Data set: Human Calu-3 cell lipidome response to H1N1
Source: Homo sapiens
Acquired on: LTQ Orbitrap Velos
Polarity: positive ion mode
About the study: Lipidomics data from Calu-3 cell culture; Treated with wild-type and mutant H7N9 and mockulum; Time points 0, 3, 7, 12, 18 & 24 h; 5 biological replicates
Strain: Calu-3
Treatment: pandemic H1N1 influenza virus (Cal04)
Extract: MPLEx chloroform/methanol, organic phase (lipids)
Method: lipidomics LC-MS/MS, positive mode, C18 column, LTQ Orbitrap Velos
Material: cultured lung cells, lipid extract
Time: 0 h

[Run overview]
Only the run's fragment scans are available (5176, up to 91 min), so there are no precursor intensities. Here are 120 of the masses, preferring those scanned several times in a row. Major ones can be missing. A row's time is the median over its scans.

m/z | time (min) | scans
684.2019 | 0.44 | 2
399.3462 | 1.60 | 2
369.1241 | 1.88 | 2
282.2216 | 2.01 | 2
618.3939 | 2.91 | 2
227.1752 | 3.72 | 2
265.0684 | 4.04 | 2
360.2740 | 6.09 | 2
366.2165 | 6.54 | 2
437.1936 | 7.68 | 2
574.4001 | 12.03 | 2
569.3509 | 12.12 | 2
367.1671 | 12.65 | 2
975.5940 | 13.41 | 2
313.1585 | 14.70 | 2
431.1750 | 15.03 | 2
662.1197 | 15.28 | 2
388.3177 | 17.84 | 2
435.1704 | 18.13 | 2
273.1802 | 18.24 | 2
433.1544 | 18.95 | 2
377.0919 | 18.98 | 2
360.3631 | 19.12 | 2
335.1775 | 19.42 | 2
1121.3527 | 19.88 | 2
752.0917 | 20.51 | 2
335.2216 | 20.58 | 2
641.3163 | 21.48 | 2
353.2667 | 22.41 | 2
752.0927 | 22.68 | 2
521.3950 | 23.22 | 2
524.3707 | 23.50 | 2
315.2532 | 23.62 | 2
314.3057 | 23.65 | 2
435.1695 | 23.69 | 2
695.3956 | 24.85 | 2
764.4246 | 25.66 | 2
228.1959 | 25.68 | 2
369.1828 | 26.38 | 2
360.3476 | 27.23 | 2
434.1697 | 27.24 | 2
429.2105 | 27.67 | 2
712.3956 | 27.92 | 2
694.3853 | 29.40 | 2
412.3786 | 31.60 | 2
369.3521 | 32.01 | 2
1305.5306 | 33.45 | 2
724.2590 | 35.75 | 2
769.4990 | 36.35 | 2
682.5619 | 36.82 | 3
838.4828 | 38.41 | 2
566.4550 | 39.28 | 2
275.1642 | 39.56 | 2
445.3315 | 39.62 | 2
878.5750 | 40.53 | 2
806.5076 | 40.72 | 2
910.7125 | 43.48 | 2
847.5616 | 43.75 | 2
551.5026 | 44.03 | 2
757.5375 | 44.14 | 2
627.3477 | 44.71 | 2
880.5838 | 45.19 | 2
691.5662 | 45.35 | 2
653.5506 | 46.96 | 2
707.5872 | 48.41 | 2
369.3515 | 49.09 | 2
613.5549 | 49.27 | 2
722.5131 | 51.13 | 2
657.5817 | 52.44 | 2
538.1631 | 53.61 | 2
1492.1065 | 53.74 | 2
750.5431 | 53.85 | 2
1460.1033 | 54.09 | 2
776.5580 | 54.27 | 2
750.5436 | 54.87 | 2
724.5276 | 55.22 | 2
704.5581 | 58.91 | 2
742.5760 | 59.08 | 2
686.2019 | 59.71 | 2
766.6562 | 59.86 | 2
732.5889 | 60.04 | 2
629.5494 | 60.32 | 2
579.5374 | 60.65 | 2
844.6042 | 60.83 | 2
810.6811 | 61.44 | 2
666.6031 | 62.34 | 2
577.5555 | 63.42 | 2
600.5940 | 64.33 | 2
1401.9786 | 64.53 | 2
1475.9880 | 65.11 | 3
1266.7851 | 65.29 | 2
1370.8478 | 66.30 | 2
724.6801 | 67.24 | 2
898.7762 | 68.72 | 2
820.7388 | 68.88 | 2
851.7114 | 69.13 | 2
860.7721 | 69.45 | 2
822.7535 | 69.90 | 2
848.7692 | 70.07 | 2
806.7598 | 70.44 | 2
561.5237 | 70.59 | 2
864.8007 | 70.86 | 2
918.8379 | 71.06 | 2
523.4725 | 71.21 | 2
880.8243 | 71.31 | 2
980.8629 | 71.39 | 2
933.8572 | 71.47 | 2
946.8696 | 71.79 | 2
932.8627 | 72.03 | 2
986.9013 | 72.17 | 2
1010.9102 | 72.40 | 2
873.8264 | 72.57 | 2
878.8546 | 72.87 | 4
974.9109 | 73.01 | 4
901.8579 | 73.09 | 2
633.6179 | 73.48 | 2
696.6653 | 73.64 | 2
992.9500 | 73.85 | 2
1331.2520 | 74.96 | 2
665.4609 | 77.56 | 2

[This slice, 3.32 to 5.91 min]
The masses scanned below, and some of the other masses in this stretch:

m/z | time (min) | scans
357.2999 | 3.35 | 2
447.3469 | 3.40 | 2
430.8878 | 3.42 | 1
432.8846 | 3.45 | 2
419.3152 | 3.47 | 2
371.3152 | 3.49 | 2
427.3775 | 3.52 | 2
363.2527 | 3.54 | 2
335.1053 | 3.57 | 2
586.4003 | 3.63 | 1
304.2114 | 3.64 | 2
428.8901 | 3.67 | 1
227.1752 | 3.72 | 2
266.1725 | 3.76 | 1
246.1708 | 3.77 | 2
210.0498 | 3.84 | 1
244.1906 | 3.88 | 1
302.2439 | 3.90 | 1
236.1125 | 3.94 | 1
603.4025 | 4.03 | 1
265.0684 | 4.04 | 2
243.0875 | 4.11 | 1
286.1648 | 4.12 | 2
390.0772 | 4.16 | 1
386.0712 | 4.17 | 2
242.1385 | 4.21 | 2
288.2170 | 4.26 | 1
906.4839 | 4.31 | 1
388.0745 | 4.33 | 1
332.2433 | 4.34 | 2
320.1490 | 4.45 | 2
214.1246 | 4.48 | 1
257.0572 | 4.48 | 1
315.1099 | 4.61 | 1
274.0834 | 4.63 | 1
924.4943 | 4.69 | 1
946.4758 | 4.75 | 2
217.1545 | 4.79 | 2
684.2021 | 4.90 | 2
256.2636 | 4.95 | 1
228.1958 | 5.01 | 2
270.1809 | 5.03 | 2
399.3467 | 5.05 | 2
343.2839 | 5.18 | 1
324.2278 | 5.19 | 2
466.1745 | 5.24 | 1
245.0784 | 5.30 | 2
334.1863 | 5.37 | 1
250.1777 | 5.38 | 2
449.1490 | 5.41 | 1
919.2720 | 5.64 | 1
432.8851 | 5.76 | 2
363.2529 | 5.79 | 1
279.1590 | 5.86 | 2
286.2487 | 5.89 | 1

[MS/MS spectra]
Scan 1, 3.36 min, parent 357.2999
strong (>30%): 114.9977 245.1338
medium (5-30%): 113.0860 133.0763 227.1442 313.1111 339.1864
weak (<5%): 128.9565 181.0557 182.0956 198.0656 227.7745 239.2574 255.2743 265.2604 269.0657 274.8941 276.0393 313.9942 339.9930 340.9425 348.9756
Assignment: Ion formula probably C21H41O4+. A better scan would help confirm this. Much of the strong signal is not assigned to this ion.

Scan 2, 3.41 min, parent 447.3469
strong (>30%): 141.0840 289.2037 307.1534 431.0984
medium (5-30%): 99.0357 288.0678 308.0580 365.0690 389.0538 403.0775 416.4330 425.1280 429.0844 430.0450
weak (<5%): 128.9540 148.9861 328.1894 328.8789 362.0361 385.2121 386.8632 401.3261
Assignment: Ion formula probably C28H47O4+. A better scan would help confirm this. Much of the strong signal is not assigned to this ion.

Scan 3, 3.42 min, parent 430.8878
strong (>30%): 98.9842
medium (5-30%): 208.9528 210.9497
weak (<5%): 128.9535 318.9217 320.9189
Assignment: Reads as inorganic or metal-containing ion.

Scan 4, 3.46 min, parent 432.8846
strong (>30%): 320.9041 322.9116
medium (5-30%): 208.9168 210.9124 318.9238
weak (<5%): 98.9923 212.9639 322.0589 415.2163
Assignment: Reads as inorganic or metal-containing ion. A better scan would help confirm this.

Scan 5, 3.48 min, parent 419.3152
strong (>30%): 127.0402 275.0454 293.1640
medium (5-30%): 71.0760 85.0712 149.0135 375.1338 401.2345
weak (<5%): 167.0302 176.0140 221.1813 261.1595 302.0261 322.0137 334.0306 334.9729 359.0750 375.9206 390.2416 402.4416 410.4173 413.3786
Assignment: Ion formula probably C26H43O4+. A better scan would help confirm this. Much of the strong signal is not assigned to this ion.

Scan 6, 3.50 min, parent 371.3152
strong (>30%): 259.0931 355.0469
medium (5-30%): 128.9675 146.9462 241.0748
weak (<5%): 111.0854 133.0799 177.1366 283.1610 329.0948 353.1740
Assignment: Ion formula C22H43O4+; adduct and structure open. A better scan would help confirm this. Much of the strong signal is not assigned to this ion.

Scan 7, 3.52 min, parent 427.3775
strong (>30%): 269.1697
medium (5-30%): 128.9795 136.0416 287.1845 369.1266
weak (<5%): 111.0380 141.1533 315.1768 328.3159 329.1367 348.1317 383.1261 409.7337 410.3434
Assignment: Ion formula C26H51O4+; adduct and structure open. A better scan would help confirm this. Much of the strong signal is not assigned to this ion.

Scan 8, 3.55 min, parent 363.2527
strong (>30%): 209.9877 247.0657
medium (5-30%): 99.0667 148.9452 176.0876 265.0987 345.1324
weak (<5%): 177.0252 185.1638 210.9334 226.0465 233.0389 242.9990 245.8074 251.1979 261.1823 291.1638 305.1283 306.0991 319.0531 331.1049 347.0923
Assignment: Ion formula probably C22H35O4+. A better scan would help confirm this. Much of the strong signal is not assigned to this ion.

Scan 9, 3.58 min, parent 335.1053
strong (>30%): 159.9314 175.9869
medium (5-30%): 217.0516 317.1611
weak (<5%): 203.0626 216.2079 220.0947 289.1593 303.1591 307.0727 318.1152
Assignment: Ion formula C16H19N2O4S+; adduct and structure open. A better scan would help confirm this. Much of the strong signal is not assigned to this ion.

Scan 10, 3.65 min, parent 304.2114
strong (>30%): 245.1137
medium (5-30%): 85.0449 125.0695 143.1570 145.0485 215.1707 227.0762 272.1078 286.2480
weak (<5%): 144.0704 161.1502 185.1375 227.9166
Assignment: Ion formula C15H30NO5+; adduct and structure open. A better scan would help confirm this. Much of the strong signal is not assigned to this ion.

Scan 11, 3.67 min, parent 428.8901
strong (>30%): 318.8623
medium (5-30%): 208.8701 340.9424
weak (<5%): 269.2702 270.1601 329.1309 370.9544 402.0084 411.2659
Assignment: Ion formula probably C9H16Cl6O4P+. A better scan would help confirm this.

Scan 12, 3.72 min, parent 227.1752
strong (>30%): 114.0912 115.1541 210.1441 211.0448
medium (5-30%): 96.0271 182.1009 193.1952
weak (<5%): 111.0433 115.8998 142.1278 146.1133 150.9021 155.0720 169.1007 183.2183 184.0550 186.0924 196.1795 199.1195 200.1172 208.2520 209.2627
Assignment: Ion formula probably C12H23N2O2+. Much of the strong signal is not assigned to this ion.

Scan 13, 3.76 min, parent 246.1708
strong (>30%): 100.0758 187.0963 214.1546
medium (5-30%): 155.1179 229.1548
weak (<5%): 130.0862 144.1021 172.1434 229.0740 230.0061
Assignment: Mass differences fit C3H9N to 187.0963. Fragments with one fitting formula: 100.0758 C5H10NO+. No formula scored well. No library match.

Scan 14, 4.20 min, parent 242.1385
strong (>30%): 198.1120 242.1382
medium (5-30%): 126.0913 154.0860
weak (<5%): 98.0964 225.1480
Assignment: Ion formula probably C12H20NO4+.
Fragment ions: m/z 242.1382 C12H20NO4+ (precursor) | m/z 198.1120 C10H16NO3+ (loss of C2H4O) | m/z 154.0860 C8H12NO2+ (loss of C4H8O2) | m/z 126.0913 C7H12NO+ (loss of C5H8O3)

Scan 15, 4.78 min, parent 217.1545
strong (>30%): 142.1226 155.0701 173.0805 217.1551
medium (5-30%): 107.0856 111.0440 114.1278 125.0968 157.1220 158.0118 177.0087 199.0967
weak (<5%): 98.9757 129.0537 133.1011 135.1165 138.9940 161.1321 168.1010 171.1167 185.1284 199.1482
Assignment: Ion formula probably C10H21N2O3+. This spectrum alone may not be enough to confirm it.

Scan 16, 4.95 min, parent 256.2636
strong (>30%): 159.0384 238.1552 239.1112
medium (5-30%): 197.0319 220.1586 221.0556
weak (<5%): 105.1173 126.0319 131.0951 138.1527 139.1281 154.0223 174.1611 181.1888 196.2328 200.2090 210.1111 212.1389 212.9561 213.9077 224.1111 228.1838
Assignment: Ion formula probably C16H34NO+. Much of the strong signal is not assigned to this ion.

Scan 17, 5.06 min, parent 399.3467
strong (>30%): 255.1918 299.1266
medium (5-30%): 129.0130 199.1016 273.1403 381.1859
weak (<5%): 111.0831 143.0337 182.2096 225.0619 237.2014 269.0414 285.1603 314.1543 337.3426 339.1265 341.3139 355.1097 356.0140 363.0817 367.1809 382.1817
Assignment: Ion formula C24H47O4+; adduct and structure open. A better scan would help confirm this. Much of the strong signal is not assigned to this ion.

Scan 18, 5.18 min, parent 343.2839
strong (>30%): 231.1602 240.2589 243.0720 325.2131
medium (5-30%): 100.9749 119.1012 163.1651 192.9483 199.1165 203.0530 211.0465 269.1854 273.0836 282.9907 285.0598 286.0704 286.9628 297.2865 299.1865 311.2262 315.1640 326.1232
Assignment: Ion formula probably C20H39O4+. Much of the strong signal is not assigned to this ion.

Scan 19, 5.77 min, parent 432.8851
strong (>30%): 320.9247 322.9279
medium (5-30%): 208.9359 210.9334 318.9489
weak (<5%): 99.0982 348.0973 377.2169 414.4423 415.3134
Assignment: Reads as inorganic or metal-containing ion. A better scan would help confirm this.

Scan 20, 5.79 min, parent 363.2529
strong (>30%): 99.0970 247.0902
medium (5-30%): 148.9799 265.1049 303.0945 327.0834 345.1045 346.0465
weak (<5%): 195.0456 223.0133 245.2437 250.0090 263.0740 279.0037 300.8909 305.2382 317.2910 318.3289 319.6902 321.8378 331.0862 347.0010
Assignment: Ion formula C22H35O4+; adduct and structure open. A better scan would help confirm this. Much of the strong signal is not assigned to this ion.

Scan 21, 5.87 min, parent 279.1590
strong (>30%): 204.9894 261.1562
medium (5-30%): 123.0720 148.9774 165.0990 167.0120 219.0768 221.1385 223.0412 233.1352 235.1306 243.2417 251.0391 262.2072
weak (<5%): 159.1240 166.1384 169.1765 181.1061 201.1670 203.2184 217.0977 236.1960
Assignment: Ion formula C16H23O4+; adduct and structure open. A better scan would help confirm this. Much of the strong signal is not assigned to this ion.

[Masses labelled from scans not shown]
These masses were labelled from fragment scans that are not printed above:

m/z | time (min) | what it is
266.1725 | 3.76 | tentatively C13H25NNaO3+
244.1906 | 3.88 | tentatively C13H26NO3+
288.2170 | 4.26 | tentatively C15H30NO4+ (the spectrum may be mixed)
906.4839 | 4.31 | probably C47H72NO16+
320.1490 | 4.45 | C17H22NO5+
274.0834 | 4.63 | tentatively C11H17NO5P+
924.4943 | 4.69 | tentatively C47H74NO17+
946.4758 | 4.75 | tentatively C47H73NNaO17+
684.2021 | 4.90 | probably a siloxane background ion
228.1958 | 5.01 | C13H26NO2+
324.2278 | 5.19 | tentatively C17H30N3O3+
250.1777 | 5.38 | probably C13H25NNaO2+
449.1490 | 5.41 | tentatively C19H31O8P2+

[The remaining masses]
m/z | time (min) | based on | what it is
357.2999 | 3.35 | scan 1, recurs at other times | tentatively C21H41O4+ (the spectrum may be mixed) (perhaps background, or a peak's tail)
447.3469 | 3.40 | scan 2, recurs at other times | tentatively C28H47O4+ (the spectrum may be mixed) (perhaps background, or a peak's tail)
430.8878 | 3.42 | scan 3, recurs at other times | probably an inorganic or metal-containing ion (perhaps background, or a peak's tail)
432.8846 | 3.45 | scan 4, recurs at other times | probably an inorganic or metal-containing ion (perhaps background, or a peak's tail)
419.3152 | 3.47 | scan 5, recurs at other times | tentatively C26H43O4+ (the spectrum may be mixed) (perhaps background, or a peak's tail)
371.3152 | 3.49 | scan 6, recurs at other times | probably C22H43O4+ (the spectrum may be mixed) (perhaps background, or a peak's tail)
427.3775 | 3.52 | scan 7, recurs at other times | probably C26H51O4+ (the spectrum may be mixed) (perhaps background, or a peak's tail)
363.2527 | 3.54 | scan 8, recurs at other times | tentatively C22H35O4+ (the spectrum may be mixed) (perhaps background, or a peak's tail)
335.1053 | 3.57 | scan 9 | probably C16H19N2O4S+ (the spectrum may be mixed)
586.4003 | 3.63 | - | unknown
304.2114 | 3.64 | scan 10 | probably C15H30NO5+ (the spectrum may be mixed)
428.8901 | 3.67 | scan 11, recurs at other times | tentatively C9H16Cl6O4P+ (perhaps background, or a peak's tail)
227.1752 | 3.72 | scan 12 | tentatively C12H23N2O2+ (the spectrum may be mixed)
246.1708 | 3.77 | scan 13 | unknown
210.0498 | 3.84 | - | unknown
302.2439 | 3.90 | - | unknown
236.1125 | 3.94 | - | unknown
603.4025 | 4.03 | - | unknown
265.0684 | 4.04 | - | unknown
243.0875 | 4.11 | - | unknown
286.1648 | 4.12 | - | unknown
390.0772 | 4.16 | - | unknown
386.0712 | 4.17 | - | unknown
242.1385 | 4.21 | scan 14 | tentatively C12H20NO4+
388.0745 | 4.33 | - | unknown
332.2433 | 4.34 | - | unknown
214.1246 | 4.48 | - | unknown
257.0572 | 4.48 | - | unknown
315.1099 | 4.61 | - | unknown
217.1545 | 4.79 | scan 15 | tentatively C10H21N2O3+
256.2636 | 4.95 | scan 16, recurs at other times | tentatively C16H34NO+ (the spectrum may be mixed) (perhaps background, or a peak's tail)
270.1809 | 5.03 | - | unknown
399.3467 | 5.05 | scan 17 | probably C24H47O4+ (the spectrum may be mixed)
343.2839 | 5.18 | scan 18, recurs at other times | tentatively C20H39O4+ (the spectrum may be mixed) (perhaps background, or a peak's tail)
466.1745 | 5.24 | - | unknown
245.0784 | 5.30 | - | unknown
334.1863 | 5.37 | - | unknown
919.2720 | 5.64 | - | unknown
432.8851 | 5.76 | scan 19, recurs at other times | probably an inorganic or metal-containing ion (perhaps background, or a peak's tail)
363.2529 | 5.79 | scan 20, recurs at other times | probably C22H35O4+ (the spectrum may be mixed) (perhaps background, or a peak's tail)
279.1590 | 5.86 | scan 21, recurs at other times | probably C16H23O4+ (the spectrum may be mixed) (perhaps background, or a peak's tail)
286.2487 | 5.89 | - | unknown